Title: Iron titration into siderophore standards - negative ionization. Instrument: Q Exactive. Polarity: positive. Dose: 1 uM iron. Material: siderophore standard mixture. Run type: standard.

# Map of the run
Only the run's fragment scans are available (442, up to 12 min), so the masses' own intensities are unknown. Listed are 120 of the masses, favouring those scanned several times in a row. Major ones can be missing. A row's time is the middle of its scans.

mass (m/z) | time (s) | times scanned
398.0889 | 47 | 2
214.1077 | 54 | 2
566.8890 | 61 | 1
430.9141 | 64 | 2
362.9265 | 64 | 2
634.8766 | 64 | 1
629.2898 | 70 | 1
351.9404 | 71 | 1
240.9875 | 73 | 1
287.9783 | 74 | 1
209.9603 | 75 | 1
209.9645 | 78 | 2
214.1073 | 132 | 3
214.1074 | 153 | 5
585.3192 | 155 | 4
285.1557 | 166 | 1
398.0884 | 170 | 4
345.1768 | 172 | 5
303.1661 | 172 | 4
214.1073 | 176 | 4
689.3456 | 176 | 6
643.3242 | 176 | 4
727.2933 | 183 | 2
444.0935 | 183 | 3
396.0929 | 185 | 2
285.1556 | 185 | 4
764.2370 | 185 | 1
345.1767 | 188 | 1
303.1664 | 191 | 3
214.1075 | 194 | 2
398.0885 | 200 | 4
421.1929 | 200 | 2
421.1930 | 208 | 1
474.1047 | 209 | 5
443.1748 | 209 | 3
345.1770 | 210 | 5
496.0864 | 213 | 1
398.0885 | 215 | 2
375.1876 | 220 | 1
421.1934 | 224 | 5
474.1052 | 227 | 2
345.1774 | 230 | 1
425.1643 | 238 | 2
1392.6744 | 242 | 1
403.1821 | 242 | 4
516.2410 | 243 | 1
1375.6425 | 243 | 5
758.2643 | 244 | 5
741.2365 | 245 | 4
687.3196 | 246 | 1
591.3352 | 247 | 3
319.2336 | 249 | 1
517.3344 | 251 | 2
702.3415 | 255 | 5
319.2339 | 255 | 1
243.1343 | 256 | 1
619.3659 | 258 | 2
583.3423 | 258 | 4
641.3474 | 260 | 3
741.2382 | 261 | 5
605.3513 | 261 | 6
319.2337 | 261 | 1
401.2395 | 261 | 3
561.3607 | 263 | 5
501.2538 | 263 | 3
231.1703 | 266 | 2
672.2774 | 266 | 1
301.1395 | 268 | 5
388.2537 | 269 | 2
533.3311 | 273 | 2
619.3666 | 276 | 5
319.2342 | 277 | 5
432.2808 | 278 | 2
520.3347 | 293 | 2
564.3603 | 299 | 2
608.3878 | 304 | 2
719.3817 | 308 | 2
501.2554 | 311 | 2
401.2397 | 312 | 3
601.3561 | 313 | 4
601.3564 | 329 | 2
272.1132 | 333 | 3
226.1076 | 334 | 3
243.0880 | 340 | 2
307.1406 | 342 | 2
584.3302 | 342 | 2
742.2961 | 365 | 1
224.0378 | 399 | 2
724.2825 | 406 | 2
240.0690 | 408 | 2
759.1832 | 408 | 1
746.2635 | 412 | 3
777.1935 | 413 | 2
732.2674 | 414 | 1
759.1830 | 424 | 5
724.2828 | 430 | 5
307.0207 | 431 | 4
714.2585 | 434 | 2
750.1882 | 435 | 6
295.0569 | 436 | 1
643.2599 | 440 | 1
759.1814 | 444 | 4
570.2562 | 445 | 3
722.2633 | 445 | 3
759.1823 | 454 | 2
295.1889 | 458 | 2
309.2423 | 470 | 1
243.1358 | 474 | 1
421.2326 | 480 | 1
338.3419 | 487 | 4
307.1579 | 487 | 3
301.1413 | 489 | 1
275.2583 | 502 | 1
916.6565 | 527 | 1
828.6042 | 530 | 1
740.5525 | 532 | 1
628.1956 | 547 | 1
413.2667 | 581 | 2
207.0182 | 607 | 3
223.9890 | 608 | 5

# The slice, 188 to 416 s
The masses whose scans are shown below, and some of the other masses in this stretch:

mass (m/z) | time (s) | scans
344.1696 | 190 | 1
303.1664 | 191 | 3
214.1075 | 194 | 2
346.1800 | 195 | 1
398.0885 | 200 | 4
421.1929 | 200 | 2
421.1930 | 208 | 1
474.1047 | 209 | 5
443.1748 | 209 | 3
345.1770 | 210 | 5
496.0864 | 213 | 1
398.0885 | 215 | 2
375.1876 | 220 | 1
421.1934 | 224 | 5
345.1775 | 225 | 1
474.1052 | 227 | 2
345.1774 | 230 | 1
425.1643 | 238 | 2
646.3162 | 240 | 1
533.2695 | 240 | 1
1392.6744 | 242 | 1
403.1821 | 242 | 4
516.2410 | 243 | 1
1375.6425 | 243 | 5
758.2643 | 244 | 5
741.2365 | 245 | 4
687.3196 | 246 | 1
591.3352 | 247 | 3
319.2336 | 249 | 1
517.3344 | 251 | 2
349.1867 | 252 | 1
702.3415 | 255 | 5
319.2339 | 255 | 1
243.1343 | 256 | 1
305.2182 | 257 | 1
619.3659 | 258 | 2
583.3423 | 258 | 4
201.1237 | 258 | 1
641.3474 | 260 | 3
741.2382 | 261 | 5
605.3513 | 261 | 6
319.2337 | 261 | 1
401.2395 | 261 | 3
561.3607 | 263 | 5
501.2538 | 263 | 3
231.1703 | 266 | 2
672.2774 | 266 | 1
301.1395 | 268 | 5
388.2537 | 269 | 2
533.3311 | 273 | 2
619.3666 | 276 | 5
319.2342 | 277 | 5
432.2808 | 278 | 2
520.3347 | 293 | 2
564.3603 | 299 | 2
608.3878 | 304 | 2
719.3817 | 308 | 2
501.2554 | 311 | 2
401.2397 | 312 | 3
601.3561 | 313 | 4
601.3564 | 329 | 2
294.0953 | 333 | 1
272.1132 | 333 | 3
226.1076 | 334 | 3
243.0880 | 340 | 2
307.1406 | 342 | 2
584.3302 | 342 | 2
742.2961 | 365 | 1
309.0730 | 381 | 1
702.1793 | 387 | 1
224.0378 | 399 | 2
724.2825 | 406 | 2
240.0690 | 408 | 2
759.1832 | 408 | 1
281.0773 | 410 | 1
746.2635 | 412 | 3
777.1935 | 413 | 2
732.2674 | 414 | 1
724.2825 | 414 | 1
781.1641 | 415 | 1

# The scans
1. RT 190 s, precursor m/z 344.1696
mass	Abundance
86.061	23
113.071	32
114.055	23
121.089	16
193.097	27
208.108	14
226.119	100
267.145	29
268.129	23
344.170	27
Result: Fragments with one fitting formula: 114.055 C5H8NO2+, 113.071 C5H9N2O+, 86.061 C4H8NO+.

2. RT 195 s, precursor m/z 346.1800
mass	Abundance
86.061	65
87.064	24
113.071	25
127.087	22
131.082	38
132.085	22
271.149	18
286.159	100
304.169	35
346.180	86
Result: Tentative composition C14H25N4O6+. The selected precursor is its M+1 isotope peak.

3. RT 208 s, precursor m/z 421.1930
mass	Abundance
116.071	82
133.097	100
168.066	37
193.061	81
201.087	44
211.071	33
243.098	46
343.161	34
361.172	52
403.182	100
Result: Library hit: Schizokinen; C16H28N4O9; [M+H]+; CC(=O)N(O)CCCNC(=O)CC(O)(CC(=O)NCCCN(O)C(C)=O)C(=O)O.
Peaks: 403.182 = C16H27N4O8+ (loss of H2O); 361.172 = C14H25N4O7+ (loss of C2H4O2); 343.161 = C14H23N4O6+ (loss of C2H6O3); 243.098 = C10H15N2O5+ (loss of C6H14N2O4); 211.071 = C9H11N2O4+; 201.087 = C8H13N2O4+; 193.061 = C9H9N2O3+; 168.066 = C8H10NO3+; 133.097 = C5H13N2O2+ (piece *NCCCN(O)C(C)=O); 116.071 = C5H10NO2+ (piece *CCCN(O)C(C)=O)

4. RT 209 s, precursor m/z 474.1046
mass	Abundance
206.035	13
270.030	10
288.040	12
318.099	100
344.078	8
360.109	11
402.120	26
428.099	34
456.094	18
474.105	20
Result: Likely metal adduct ion.

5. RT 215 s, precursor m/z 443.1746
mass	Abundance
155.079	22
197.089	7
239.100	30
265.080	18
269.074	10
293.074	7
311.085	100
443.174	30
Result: Appears at about the same time as scan 3, and together they fit one molecule, C16H28N4O9, as [M+H]+ there and [M+Na]+ here. [M+Na]+ of C16H28N4O9, probably Schizokinen, CC(=O)N(O)CCCNC(=O)CC(O)(CC(=O)NCCCN(O)C(C)=O)C(=O)O. Class: Fatty Acyls.
Ranked candidates for C16H28N4O9 [M+Na]+: Schizokinen, CC(=O)N(O)CCCNC(=O)CC(O)(CC(=O)NCCCN(O)C(C)=O)C(=O)O: 72%; CC(CCN(O)C=O)NC(=O)CC(O)(CC(=O)NC(C)CCN(O)C=O)C(=O)O: 6%; something else: 22%
Peaks: 443.174 = precursor; 269.074 = C9H14N2NaO6+ (loss of C7H14N2O3); 265.080 = C10H14N2NaO5+ (loss of C6H14N2O4); 239.100 = C9H16N2NaO4+; 197.089 = C7H14N2NaO3+; 155.079 = C5H12N2NaO2+

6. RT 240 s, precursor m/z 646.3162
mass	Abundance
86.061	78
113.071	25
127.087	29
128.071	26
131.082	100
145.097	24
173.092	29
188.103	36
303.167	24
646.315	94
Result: Tentative composition C25H44N9O11+.
Peaks: 646.315 = precursor; 188.103 = C7H14N3O3+; 173.092 = C7H13N2O3+; 145.097 = C6H13N2O2+; 131.082 = C5H11N2O2+; 128.071 = C6H10NO2+; 127.087 = C6H11N2O+; 113.071 = C5H9N2O+; 86.061 = C4H8NO+

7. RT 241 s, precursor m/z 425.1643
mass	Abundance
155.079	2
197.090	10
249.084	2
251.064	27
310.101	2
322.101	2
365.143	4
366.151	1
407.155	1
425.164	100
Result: [M+Na]+ of C16H26N4O8, probably CC(=O)N(O)CCCNC(=O)CC1(O)CC(=O)N(CCCN(O)C(C)=O)C1=O.
Ranked candidates for C16H26N4O8 [M+Na]+: CC(=O)N(O)CCCNC(=O)CC1(O)CC(=O)N(CCCN(O)C(C)=O)C1=O: 77%; something else: 23%
Peaks: 425.164 = precursor; 407.155 = C16H24N4NaO7+ (loss of H2O); 365.143 = C14H22N4NaO6+ (loss of C2H4O2); 322.101 = C12H17N3NaO6+ (loss of C4H9NO2); 310.101 = C11H17N3NaO6+ (loss of C5H9NO2); 251.064 = C9H12N2NaO5+ (loss of C7H14N2O3); 197.090 = C7H14N2NaO3+; 155.079 = C5H12N2NaO2+

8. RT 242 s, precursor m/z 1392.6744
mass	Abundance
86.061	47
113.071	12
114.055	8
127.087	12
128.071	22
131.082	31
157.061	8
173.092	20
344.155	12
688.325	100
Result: Fragments with one fitting formula: 173.092 C7H13N2O3+, 157.061 C6H9N2O3+, 131.082 C5H11N2O2+, 128.071 C6H10NO2+, 127.087 C6H11N2O+, 114.055 C5H8NO2+, 113.071 C5H9N2O+, 86.061 C4H8NO+.

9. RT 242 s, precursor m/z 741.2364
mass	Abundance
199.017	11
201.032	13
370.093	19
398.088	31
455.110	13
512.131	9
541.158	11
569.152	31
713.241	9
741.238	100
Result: Precursor loses CO to 713.241.

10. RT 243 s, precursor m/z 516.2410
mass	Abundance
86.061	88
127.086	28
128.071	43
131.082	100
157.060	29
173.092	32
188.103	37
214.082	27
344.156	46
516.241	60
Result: Tentative composition C20H34N7O9+.
Ranked candidates for C20H33N7O9 [M+H]+: CC(=O)N(O)CCCC1NC(=O)CNC(=O)CNC(=O)CNC(=O)C(CCCN(O)C(C)=O)NC1=O (in silico): 11%; something else: 89%
Peaks: 516.241 = precursor; 344.156 = C13H22N5O6+ (loss of C7H12N2O3); 214.082 = C8H12N3O4+; 188.103 = C7H14N3O3+; 173.092 = C7H13N2O3+; 157.060 = C6H9N2O3+; 131.082 = C5H11N2O2+; 128.071 = C6H10NO2+; 127.086 = C6H11N2O+; 86.061 = C4H8NO+

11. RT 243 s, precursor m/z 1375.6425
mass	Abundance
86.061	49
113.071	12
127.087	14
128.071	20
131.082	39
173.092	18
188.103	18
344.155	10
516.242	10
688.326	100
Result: Possibly a dimer of the ion at 688.326. Fragments with one fitting formula: 173.092 C7H13N2O3+, 131.082 C5H11N2O2+, 128.071 C6H10NO2+, 127.087 C6H11N2O+, 113.071 C5H9N2O+, 86.061 C4H8NO+.

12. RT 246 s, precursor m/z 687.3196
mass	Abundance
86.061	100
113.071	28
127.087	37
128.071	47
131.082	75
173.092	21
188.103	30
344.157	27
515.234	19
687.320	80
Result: Fragments with one fitting formula: 173.092 C7H13N2O3+, 131.082 C5H11N2O2+, 128.071 C6H10NO2+, 127.087 C6H11N2O+, 113.071 C5H9N2O+, 86.061 C4H8NO+. Candidate ion formulas, none certain: C29H47N6O13+ 0.20.

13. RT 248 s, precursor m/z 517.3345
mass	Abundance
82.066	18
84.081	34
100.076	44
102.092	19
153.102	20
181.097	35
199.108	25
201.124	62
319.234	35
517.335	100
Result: Tentatively abloxime / IC202C, NCCCCCN(O)C(=O)CCC(=O)NCCCCCN(O)C(=O)CCC(=O)NCCCCC=NO or a related isomer (C23H44N6O7, [M+H]+).
Ranked candidates for C23H44N6O7 [M+H]+: abloxime / IC202C, NCCCCCN(O)C(=O)CCC(=O)NCCCCCN(O)C(=O)CCC(=O)NCCCCC=NO: 21%; something else: 79%
Peaks: 517.335 = precursor; 319.234 = C14H31N4O4+ (loss of C9H14N2O3); 201.124 = C9H17N2O3+; 199.108 = C9H15N2O3+; 181.097 = C9H13N2O2+; 153.102 = C8H13N2O+; 102.092 = C5H12NO+; 100.076 = C5H10NO+; 84.081 = C5H10N+; 82.066 = C5H8N+

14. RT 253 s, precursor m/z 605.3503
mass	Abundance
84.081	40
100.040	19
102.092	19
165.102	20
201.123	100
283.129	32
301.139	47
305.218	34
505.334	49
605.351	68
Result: Tentatively NCCCCN(O)C(=O)CCC(=O)NCCCCCN(O)C(=O)CCC(=O)NCCCCCN(O)C(=O)CCC(=O)O or a related isomer (C26H48N6O10, [M+H]+).
Ranked candidates for C26H48N6O10 [M+H]+: NCCCCN(O)C(=O)CCC(=O)NCCCCCN(O)C(=O)CCC(=O)NCCCCCN(O)C(=O)CCC(=O)O: 28%; NCCCCCN(O)C(=O)CCC(=O)NCCCCCN(O)C(=O)CCC(=O)NCCCCN(O)C(=O)CCC(=O)O: 24%; NCCCCCN(O)C(=O)CCC(=O)NCCCCN(O)C(=O)CCC(=O)NCCCCCN(O)C(=O)CCC(=O)O: 6%; something else: 42%
Peaks: 605.351 = precursor; 505.334 = C22H45N6O7+ (loss of C4H4O3); 305.218 = C13H29N4O4+; 301.139 = C13H21N2O6+; 283.129 = C13H19N2O5+; 201.123 = C9H17N2O3+; 165.102 = C9H13N2O+; 102.092 = C5H12NO+; 100.040 = C4H6NO2+; 84.081 = C5H10N+

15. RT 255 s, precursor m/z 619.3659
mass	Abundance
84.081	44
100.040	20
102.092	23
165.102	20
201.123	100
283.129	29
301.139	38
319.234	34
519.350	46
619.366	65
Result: Tentatively Desferrioxamine G1, NCCCCCN(O)C(=O)CCC(O)=NCCCCCN(O)C(=O)CCC(O)=NCCCCCN(O)C(=O)CCC(=O)O (C27H50N6O10, [M+H]+).
Ranked candidates for C27H50N6O10 [M+H]+: Desferrioxamine G1, NCCCCCN(O)C(=O)CCC(O)=NCCCCCN(O)C(=O)CCC(O)=NCCCCCN(O)C(=O)CCC(=O)O: 60%; something else: 40%
Peaks: 619.366 = precursor; 519.350 = C23H47N6O7+ (loss of C4H4O3); 319.234 = C14H31N4O4+; 301.139 = C13H21N2O6+; 283.129 = C13H19N2O5+; 201.123 = C9H17N2O3+; 165.102 = C9H13N2O+; 102.092 = C5H12NO+; 100.040 = C4H6NO2+; 84.081 = C5H10N+

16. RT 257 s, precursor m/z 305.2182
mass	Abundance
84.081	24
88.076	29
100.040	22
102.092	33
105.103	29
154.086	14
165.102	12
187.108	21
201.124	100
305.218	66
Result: Likely formula C13H28N4O4 ([M+H]+, ion C13H29N4O4+).
Ranked candidates for C13H28N4O4 [M+H]+: NCCCCN(O)C(=O)CCC(=O)NCCCCCNO (in silico): 15%; NCCCCCN(O)C(=O)CCC(=O)NCCCCNO (in silico): 5%; something else: 80%
Peaks: 305.218 = precursor; 201.124 = C9H17N2O3+ (loss of C4H12N2O); 187.108 = C8H15N2O3+ (loss of C5H14N2O); 165.102 = C9H13N2O+; 154.086 = C8H12NO2+; 105.103 = C4H13N2O+; 102.092 = C5H12NO+; 100.040 = C4H6NO2+; 88.076 = C4H10NO+; 84.081 = C5H10N+

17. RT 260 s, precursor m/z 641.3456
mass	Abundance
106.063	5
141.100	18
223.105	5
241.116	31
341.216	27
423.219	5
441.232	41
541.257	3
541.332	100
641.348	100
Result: Appears at about the same time as scan 15, and together they fit one molecule, C27H50N6O10, as [M+H]+ there and [M+Na]+ here. Tentatively Desferrioxamine G1, NCCCCCN(O)C(=O)CCC(O)=NCCCCCN(O)C(=O)CCC(O)=NCCCCCN(O)C(=O)CCC(=O)O or a related isomer (C27H50N6O10, [M+Na]+).
Ranked candidates for C27H50N6O10 [M+Na]+: Desferrioxamine G1, NCCCCCN(O)C(=O)CCC(O)=NCCCCCN(O)C(=O)CCC(O)=NCCCCCN(O)C(=O)CCC(=O)O: 39%; something else: 61%
Peaks: 641.348 = precursor; 541.332 = C23H46N6NaO7+ (loss of C4H4O3); 241.116 = C9H18N2NaO4+; 141.100 = C5H14N2NaO+; 106.063 = C5H9NNa+

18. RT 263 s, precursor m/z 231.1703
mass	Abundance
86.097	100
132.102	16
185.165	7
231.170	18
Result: Tentatively H-Ile-Val-OH, CCC(C)C(N)C(=O)NC(C(=O)O)C(C)C or a related isomer (C11H22N2O3, [M+H]+).
Ranked candidates for C11H22N2O3 [M+H]+: H-Ile-Val-OH, CCC(C)C(N)C(=O)NC(C(=O)O)C(C)C: 42%; Leucylvaline, CC(C)CC(N)C(=O)NC(C(=O)O)C(C)C: 6%; something else: 52%
Peaks: 231.170 = precursor; 185.165 = C10H21N2O+ (loss of CH2O2); 132.102 = C6H14NO2+ (loss of C5H9NO); 86.097 = C5H12N+ (loss of C6H11NO3)

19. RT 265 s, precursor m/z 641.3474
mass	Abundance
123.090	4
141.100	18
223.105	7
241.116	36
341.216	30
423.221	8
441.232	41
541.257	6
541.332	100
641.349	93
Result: Comes out with scan 15, and the two masses fit one molecule, C27H50N6O10, as [M+H]+ there and [M+Na]+ here. Tentatively Desferrioxamine G1, NCCCCCN(O)C(=O)CCC(O)=NCCCCCN(O)C(=O)CCC(O)=NCCCCCN(O)C(=O)CCC(=O)O or a related isomer (C27H50N6O10, [M+Na]+). Class: Fatty Acyls.
Ranked candidates for C27H50N6O10 [M+Na]+: Desferrioxamine G1, NCCCCCN(O)C(=O)CCC(O)=NCCCCCN(O)C(=O)CCC(O)=NCCCCCN(O)C(=O)CCC(=O)O: 39%; something else: 61%
Peaks: 641.349 = precursor; 541.332 = C23H46N6NaO7+ (loss of C4H4O3); 541.257 = C21H38N6NaO9+ (loss of C6H12O); 241.116 = C9H18N2NaO4+; 141.100 = C5H14N2NaO+; 123.090 = C5H12N2Na+

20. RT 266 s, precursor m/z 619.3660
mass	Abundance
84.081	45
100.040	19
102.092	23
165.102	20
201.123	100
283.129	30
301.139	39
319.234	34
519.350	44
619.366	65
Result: Tentatively Desferrioxamine G1, NCCCCCN(O)C(=O)CCC(O)=NCCCCCN(O)C(=O)CCC(O)=NCCCCCN(O)C(=O)CCC(=O)O (C27H50N6O10, [M+H]+). Class: Fatty Acyls.
Ranked candidates for C27H50N6O10 [M+H]+: Desferrioxamine G1, NCCCCCN(O)C(=O)CCC(O)=NCCCCCN(O)C(=O)CCC(O)=NCCCCCN(O)C(=O)CCC(=O)O: 60%; something else: 40%
Peaks: 619.366 = precursor; 519.350 = C23H47N6O7+ (loss of C4H4O3); 319.234 = C14H31N4O4+; 301.139 = C13H21N2O6+; 283.129 = C13H19N2O5+; 201.123 = C9H17N2O3+; 165.102 = C9H13N2O+; 102.092 = C5H12NO+; 100.040 = C4H6NO2+; 84.081 = C5H10N+

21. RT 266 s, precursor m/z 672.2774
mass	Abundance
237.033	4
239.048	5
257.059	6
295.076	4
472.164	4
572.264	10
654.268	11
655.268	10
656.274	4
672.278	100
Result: Precursor loses H2O to 654.268.

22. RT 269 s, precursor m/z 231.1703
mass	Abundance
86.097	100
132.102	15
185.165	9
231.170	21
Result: Tentatively H-Ile-Val-OH, CCC(C)C(N)C(=O)NC(C(=O)O)C(C)C or a related isomer (C11H22N2O3, [M+H]+).
Ranked candidates for C11H22N2O3 [M+H]+: H-Ile-Val-OH, CCC(C)C(N)C(=O)NC(C(=O)O)C(C)C: 42%; Leucylvaline, CC(C)CC(N)C(=O)NC(C(=O)O)C(C)C: 6%; something else: 52%
Peaks: 231.170 = precursor; 185.165 = C10H21N2O+ (loss of CH2O2); 132.102 = C6H14NO2+ (loss of C5H9NO); 86.097 = C5H12N+ (loss of C6H11NO3)

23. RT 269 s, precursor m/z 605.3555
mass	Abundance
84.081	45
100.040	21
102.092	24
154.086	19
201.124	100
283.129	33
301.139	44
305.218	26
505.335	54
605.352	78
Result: Fragments with one fitting formula: 154.086 C8H12NO2+, 102.092 C5H12NO+, 100.040 C4H6NO2+, 84.081 C5H10N+. Possible markers: 84.081 (lysine or pipecolate immonium).

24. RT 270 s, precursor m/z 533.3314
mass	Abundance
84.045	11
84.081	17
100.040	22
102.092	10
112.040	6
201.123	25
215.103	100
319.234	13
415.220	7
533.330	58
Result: Likely formula C23H44N6O8 ([M+H]+, ion C23H45N6O8+). Class: Fatty Acyls.
Peaks: 533.330 = precursor; 415.220 = C18H31N4O7+ (loss of C5H14N2O); 319.234 = C14H31N4O4+; 215.103 = C9H15N2O4+; 201.123 = C9H17N2O3+; 112.040 = C5H6NO2+; 102.092 = C5H12NO+; 100.040 = C4H6NO2+; 84.081 = C5H10N+; 84.045 = C4H6NO+

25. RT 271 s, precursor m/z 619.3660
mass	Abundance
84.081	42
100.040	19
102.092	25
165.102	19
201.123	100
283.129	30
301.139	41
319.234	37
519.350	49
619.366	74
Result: Tentatively Desferrioxamine G1, NCCCCCN(O)C(=O)CCC(O)=NCCCCCN(O)C(=O)CCC(O)=NCCCCCN(O)C(=O)CCC(=O)O (C27H50N6O10, [M+H]+). Class: Fatty Acyls.
Ranked candidates for C27H50N6O10 [M+H]+: Desferrioxamine G1, NCCCCCN(O)C(=O)CCC(O)=NCCCCCN(O)C(=O)CCC(O)=NCCCCCN(O)C(=O)CCC(=O)O: 60%; something else: 40%
Peaks: 619.366 = precursor; 519.350 = C23H47N6O7+ (loss of C4H4O3); 319.234 = C14H31N4O4+; 301.139 = C13H21N2O6+; 283.129 = C13H19N2O5+; 201.123 = C9H17N2O3+; 165.102 = C9H13N2O+; 102.092 = C5H12NO+; 100.040 = C4H6NO2+; 84.081 = C5H10N+

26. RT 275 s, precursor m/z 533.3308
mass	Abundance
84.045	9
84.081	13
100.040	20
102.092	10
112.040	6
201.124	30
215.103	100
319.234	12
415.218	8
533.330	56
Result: Likely formula C23H44N6O8 ([M+H]+, ion C23H45N6O8+). Class: Fatty Acyls.
Peaks: 533.330 = precursor; 415.218 = C18H31N4O7+ (loss of C5H14N2O); 319.234 = C14H31N4O4+; 215.103 = C9H15N2O4+; 201.124 = C9H17N2O3+; 112.040 = C5H6NO2+; 102.092 = C5H12NO+; 100.040 = C4H6NO2+; 84.081 = C5H10N+; 84.045 = C4H6NO+

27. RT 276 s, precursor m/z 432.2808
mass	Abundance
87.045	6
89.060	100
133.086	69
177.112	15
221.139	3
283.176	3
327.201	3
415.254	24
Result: [M+NH4]+ of C18H38O10, probably Nonaethylene glycol, OCCOCCOCCOCCOCCOCCOCCOCCOCCO.
Ranked candidates for C18H38O10 [M+NH4]+: Nonaethylene glycol, OCCOCCOCCOCCOCCOCCOCCOCCOCCO: 77%; something else: 23%
Peaks: 415.254 = C18H39O10+ (loss of NH3); 177.112 = C8H17O4+ (piece *CCOCCOCCOCCO); 133.086 = C6H13O3+ (piece *CCOCCOCCO); 89.060 = C4H9O2+ (piece *CCOCCO); 87.045 = C4H7O2+

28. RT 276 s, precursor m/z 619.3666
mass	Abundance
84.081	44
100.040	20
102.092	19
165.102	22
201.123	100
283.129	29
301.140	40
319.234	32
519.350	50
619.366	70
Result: Tentatively Desferrioxamine G1, NCCCCCN(O)C(=O)CCC(O)=NCCCCCN(O)C(=O)CCC(O)=NCCCCCN(O)C(=O)CCC(=O)O (C27H50N6O10, [M+H]+).
Ranked candidates for C27H50N6O10 [M+H]+: Desferrioxamine G1, NCCCCCN(O)C(=O)CCC(O)=NCCCCCN(O)C(=O)CCC(O)=NCCCCCN(O)C(=O)CCC(=O)O: 60%; something else: 40%
Peaks: 619.366 = precursor; 519.350 = C23H47N6O7+ (loss of C4H4O3); 319.234 = C14H31N4O4+; 301.140 = C13H21N2O6+; 283.129 = C13H19N2O5+; 201.123 = C9H17N2O3+; 165.102 = C9H13N2O+; 102.092 = C5H12NO+; 100.040 = C4H6NO2+; 84.081 = C5H10N+

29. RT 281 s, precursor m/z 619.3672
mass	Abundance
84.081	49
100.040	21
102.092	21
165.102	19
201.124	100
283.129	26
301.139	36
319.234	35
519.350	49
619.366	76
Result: Tentatively Desferrioxamine G1, NCCCCCN(O)C(=O)CCC(O)=NCCCCCN(O)C(=O)CCC(O)=NCCCCCN(O)C(=O)CCC(=O)O (C27H50N6O10, [M+H]+).
Ranked candidates for C27H50N6O10 [M+H]+: Desferrioxamine G1, NCCCCCN(O)C(=O)CCC(O)=NCCCCCN(O)C(=O)CCC(O)=NCCCCCN(O)C(=O)CCC(=O)O: 60%; something else: 40%
Peaks: 619.366 = precursor; 519.350 = C23H47N6O7+ (loss of C4H4O3); 319.234 = C14H31N4O4+; 301.139 = C13H21N2O6+; 283.129 = C13H19N2O5+; 201.124 = C9H17N2O3+; 165.102 = C9H13N2O+; 102.092 = C5H12NO+; 100.040 = C4H6NO2+; 84.081 = C5H10N+

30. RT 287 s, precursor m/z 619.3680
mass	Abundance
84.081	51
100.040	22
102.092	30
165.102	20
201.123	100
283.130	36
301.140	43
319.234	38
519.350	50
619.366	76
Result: Tentatively Desferrioxamine G1, NCCCCCN(O)C(=O)CCC(O)=NCCCCCN(O)C(=O)CCC(O)=NCCCCCN(O)C(=O)CCC(=O)O (C27H50N6O10, [M+H]+).
Ranked candidates for C27H50N6O10 [M+H]+: Desferrioxamine G1, NCCCCCN(O)C(=O)CCC(O)=NCCCCCN(O)C(=O)CCC(O)=NCCCCCN(O)C(=O)CCC(=O)O: 60%; something else: 40%
Peaks: 619.366 = precursor; 519.350 = C23H47N6O7+ (loss of C4H4O3); 319.234 = C14H31N4O4+; 301.140 = C13H21N2O6+; 201.123 = C9H17N2O3+; 165.102 = C9H13N2O+; 102.092 = C5H12NO+; 100.040 = C4H6NO2+; 84.081 = C5H10N+

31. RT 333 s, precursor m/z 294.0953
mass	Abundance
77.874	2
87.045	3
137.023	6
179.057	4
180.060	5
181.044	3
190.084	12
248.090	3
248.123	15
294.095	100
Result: Composition C12H17NNaO6+; not identified further. Another ion of the same compound would help confirm this.
Peaks: 294.095 = precursor; 248.090 = C11H15NNaO4+ (loss of CH2O2); 190.084 = C9H13NNaO2+ (loss of C3H4O4); 179.057 = C9H9NO3+•; 137.023 = C7H5O3+ (loss of C5H12NNaO3); 87.045 = C4H7O2+

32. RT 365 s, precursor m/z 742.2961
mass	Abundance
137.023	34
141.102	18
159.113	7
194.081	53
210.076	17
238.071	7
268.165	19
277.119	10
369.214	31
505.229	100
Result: Tentatively CC(O)C(NC(=O)c1cccc(O)c1O)C(=O)NCCCN(CCCNC(=O)c1cccc(O)c1O)C(=O)C(NC(=O)c1cccc(O)c1O)C(C)O (C35H43N5O13, [M+H]+).
Ranked candidates for C35H43N5O13 [M+H]+: CC(O)C(NC(=O)c1cccc(O)c1O)C(=O)NCCCN(CCCNC(=O)c1cccc(O)c1O)C(=O)C(NC(=O)c1cccc(O)c1O)C(C)O: 54%; something else: 46%
Peaks: 277.119 = C14H17N2O4+; 268.165 = C13H22N3O3+; 238.071 = C11H12NO5+; 210.076 = C10H12NO4+; 194.081 = C10H12NO3+; 159.113 = C7H15N2O2+; 141.102 = C7H13N2O+; 137.023 = C7H5O3+

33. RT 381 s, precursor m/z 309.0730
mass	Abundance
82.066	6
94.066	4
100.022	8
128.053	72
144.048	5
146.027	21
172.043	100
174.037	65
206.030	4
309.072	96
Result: Tentatively CN1C(C(=O)O)CSC1C1CSC(c2ccccc2)=N1 (C14H16N2O2S2, [M+H]+).
Ranked candidates for C14H16N2O2S2 [M+H]+: CN1C(C(=O)O)CSC1C1CSC(c2ccccc2)=N1: 60%; something else: 40%
Peaks: 309.072 = precursor; 174.037 = C10H8NS+ (loss of C4H9NO2S); 172.043 = C7H10NO2S+ (loss of C7H7NS); 146.027 = C5H8NO2S+ (loss of C9H9NS); 144.048 = C6H10NOS+ (loss of C8H7NOS); 128.053 = C6H10NS+ (loss of C8H7NO2S); 100.022 = C4H6NS+; 94.066 = C6H8N+; 82.066 = C5H8N+

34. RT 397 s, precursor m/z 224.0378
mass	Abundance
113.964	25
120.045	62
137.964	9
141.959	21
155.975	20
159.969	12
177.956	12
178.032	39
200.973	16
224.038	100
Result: [M+H]+ of C10H9NO3S, probably Dihydroaeruginoic acid, O=C(O)C1CSC(c2ccccc2O)=N1. Class: Carboxylic acids and derivatives.
Ranked candidates for C10H9NO3S [M+H]+: Dihydroaeruginoic acid, O=C(O)C1CSC(c2ccccc2O)=N1: 90%; something else: 10%
Peaks: 224.038 = precursor; 178.032 = C9H8NOS+ (loss of CH2O2); 141.959 = C4NO3S+ (loss of C6H10); 120.045 = C7H6NO+ (loss of C3H4O2S); 113.964 = C3NO2S+ (loss of C7H10O)

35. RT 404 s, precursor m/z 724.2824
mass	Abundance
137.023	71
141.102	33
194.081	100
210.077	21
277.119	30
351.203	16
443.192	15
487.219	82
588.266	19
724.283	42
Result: Tentative composition C35H42N5O12+.
Peaks: 724.283 = precursor; 588.266 = C28H38N5O9+ (loss of C7H4O3); 277.119 = C14H17N2O4+; 194.081 = C10H12NO3+; 141.102 = C7H13N2O+; 137.023 = C7H5O3+

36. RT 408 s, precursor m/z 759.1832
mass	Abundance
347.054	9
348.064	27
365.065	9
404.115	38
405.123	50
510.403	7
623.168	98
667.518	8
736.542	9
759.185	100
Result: Candidate ion formulas, none certain: C28H39O24+ 0.79. Top candidate: [M+H]+ of C28H38O24. Assuming C28H39O24+: peaks explained: 623.168 C21H35O21+, 405.123 C13H25O14+, 365.065 C20H13O7+, 347.054 C20H11O6+.

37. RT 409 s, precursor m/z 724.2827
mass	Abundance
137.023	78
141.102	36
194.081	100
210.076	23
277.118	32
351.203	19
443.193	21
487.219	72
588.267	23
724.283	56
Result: Tentative composition C35H42N5O12+.
Peaks: 724.283 = precursor; 588.267 = C28H38N5O9+ (loss of C7H4O3); 277.118 = C14H17N2O4+; 210.076 = C10H12NO4+; 194.081 = C10H12NO3+; 141.102 = C7H13N2O+; 137.023 = C7H5O3+

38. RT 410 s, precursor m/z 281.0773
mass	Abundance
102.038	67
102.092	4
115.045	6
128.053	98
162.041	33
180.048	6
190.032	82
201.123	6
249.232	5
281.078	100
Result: Tentatively CN1CCSC1C1CSC(c2ccccc2O)=N1 (C13H16N2OS2, [M+H]+).
Ranked candidates for C13H16N2OS2 [M+H]+: CN1CCSC1C1CSC(c2ccccc2O)=N1: 67%; something else: 33%
Peaks: 281.078 = precursor; 190.032 = C10H8NOS+ (loss of C3H9NS); 180.048 = C9H10NOS+ (loss of C4H7NS); 162.041 = C6H12NS2+ (loss of C7H5NO); 128.053 = C6H10NS+ (loss of C7H7NOS); 102.092 = C5H12NO+ (loss of C8H5NS2); 102.038 = C4H8NS+ (loss of C9H9NOS)

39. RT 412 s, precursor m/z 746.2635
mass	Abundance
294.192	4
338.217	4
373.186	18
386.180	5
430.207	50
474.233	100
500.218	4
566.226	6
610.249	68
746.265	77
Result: Candidate ion formulas, none certain: C29H49NO19P+ 0.24; C34H45NNaO16+ 0.17.

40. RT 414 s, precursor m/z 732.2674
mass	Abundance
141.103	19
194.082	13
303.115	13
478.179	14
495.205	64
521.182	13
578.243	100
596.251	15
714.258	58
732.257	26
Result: Precursor loses H2O to 714.258. Candidate ion formulas, none certain: C34H40F2N5O11+ 0.51; C30H47NNaO18+ 0.37; C40H38N5O9+ 0.12. Top candidate: [M+H]+ of C34H39F2N5O11. Assuming C34H40F2N5O11+: assigned ions: 714.258 C34H38F2N5O10+, 141.103 C7H13N2O+.

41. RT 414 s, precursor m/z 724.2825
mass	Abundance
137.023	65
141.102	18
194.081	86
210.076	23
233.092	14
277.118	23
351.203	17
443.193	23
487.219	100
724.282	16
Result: Tentative composition C35H42N5O12+.
Peaks: 724.282 = precursor; 277.118 = C14H17N2O4+; 233.092 = C12H13N2O3+; 210.076 = C10H12NO4+; 194.081 = C10H12NO3+; 141.102 = C7H13N2O+; 137.023 = C7H5O3+

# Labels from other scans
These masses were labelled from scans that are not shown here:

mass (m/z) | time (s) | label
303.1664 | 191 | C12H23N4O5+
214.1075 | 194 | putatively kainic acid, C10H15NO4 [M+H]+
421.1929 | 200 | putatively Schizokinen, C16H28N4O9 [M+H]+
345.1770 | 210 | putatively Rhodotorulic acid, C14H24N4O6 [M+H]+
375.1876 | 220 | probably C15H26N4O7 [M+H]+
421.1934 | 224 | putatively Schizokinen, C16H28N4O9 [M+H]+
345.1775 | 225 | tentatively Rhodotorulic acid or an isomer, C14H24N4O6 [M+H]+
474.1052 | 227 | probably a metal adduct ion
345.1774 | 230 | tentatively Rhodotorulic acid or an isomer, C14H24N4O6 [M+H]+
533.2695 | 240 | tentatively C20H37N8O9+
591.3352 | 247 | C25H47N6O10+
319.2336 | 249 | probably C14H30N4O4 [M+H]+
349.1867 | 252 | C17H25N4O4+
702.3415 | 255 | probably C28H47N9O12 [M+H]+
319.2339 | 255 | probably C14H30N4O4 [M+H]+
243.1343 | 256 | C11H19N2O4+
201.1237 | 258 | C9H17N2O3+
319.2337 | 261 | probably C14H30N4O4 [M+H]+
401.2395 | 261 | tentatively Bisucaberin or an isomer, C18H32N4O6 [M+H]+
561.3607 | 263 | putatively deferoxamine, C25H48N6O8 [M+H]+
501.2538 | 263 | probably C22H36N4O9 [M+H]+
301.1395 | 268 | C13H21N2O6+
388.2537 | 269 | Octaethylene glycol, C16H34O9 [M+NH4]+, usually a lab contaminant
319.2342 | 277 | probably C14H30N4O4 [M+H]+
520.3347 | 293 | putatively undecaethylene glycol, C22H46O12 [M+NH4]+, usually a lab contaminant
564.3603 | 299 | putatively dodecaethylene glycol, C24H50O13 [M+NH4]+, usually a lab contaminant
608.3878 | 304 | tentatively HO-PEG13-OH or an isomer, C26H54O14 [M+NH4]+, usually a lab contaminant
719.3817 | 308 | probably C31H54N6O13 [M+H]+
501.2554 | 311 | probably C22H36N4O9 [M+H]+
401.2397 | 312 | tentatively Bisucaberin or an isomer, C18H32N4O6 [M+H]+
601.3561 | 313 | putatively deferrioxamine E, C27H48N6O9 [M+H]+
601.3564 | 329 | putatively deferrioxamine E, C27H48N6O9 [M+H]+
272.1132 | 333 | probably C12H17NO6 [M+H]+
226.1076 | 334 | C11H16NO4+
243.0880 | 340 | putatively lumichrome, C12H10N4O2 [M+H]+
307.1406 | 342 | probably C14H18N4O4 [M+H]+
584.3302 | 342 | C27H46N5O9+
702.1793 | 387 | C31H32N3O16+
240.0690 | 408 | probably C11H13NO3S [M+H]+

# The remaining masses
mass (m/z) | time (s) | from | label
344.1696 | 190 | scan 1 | unknown
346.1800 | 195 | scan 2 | perhaps an isotope peak of C14H25N4O6+
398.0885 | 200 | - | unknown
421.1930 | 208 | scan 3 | putatively Schizokinen, C16H28N4O9 [M+H]+
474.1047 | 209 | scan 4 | probably a metal adduct ion
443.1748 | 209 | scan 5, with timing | probably [M+Na]+ of the molecule that gives 421.1930 (putatively Schizokinen)
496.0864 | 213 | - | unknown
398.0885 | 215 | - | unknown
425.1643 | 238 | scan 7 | likely CC(=O)N(O)CCCNC(=O)CC1(O)CC(=O)N(CCCN(O)C(C)=O)C1=O, C16H26N4O8 [M+Na]+
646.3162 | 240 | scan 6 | tentatively C25H44N9O11+
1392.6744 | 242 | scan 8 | unknown
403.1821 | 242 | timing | probably [M+H]+ of the molecule that gives 425.1643 (C16H26N4O8)
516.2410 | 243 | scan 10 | tentatively C20H34N7O9+
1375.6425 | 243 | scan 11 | unknown
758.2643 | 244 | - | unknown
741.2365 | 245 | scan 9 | unknown
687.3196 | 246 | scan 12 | unknown
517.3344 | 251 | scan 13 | tentatively abloxime / IC202C or an isomer, C23H44N6O7 [M+H]+
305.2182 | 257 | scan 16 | probably C13H28N4O4 [M+H]+
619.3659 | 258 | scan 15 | tentatively Desferrioxamine G1, C27H50N6O10 [M+H]+
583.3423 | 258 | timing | probably [M+Na]+ of the molecule that gives 561.3607 (putatively deferoxamine)
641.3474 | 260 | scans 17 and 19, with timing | probably [M+Na]+ of the molecule that gives 619.3659 (tentatively Desferrioxamine G1)
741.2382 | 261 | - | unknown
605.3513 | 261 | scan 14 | tentatively NCCCCN(O)C(=O)CCC(=O)NCCCCCN(O)C(=O)CCC(=O)NCCCCCN(O)C(=O)CCC(=O)O or an isomer, C26H48N6O10 [M+H]+
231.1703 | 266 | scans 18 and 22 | tentatively H-Ile-Val-OH or an isomer, C11H22N2O3 [M+H]+
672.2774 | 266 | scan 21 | unknown
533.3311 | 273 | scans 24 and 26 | probably C23H44N6O8 [M+H]+
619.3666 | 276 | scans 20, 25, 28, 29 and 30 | tentatively Desferrioxamine G1, C27H50N6O10 [M+H]+
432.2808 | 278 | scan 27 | likely Nonaethylene glycol, C18H38O10 [M+NH4]+, usually a lab contaminant
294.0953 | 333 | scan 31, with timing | probably [M+Na]+ of the molecule that gives 272.1132 (C12H17NO6)
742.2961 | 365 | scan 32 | tentatively CC(O)C(NC(=O)c1cccc(O)c1O)C(=O)NCCCN(CCCNC(=O)c1cccc(O)c1O)C(=O)C(NC(=O)c1cccc(O)c1O)C(C)O, C35H43N5O13 [M+H]+
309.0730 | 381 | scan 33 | tentatively CN1C(C(=O)O)CSC1C1CSC(c2ccccc2)=N1, C14H16N2O2S2 [M+H]+
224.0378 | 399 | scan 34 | likely Dihydroaeruginoic acid, C10H9NO3S [M+H]+
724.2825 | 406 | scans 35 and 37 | tentatively C35H42N5O12+
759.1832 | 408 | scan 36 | unknown
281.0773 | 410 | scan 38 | tentatively CN1CCSC1C1CSC(c2ccccc2O)=N1, C13H16N2OS2 [M+H]+
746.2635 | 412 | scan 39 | unknown
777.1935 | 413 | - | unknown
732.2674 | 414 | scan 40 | unknown
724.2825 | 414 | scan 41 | tentatively C35H42N5O12+
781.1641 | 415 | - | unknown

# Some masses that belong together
- At 208 s, 2 masses probably come from one molecule, putatively Schizokinen (C16H28N4O9): 421.1930 [M+H]+ and 443.1748 [M+Na]+.
- At 238 s, 2 masses probably come from one molecule, likely CC(=O)N(O)CCCNC(=O)CC1(O)CC(=O)N(CCCN(O)C(C)=O)C1=O (C16H26N4O8): 425.1643 [M+Na]+ and 403.1821 [M+H]+.
- At 258 s, 2 masses probably come from one molecule, tentatively Desferrioxamine G1 (C27H50N6O10): 619.3659 [M+H]+ and 641.3474 [M+Na]+.
- At 263 s, 2 masses probably come from one molecule, putatively deferoxamine (C25H48N6O8): 561.3607 [M+H]+ and 583.3423 [M+Na]+.
- At 333 s, 2 masses probably come from one molecule, C12H17NO6: 272.1132 [M+H]+ and 294.0953 [M+Na]+.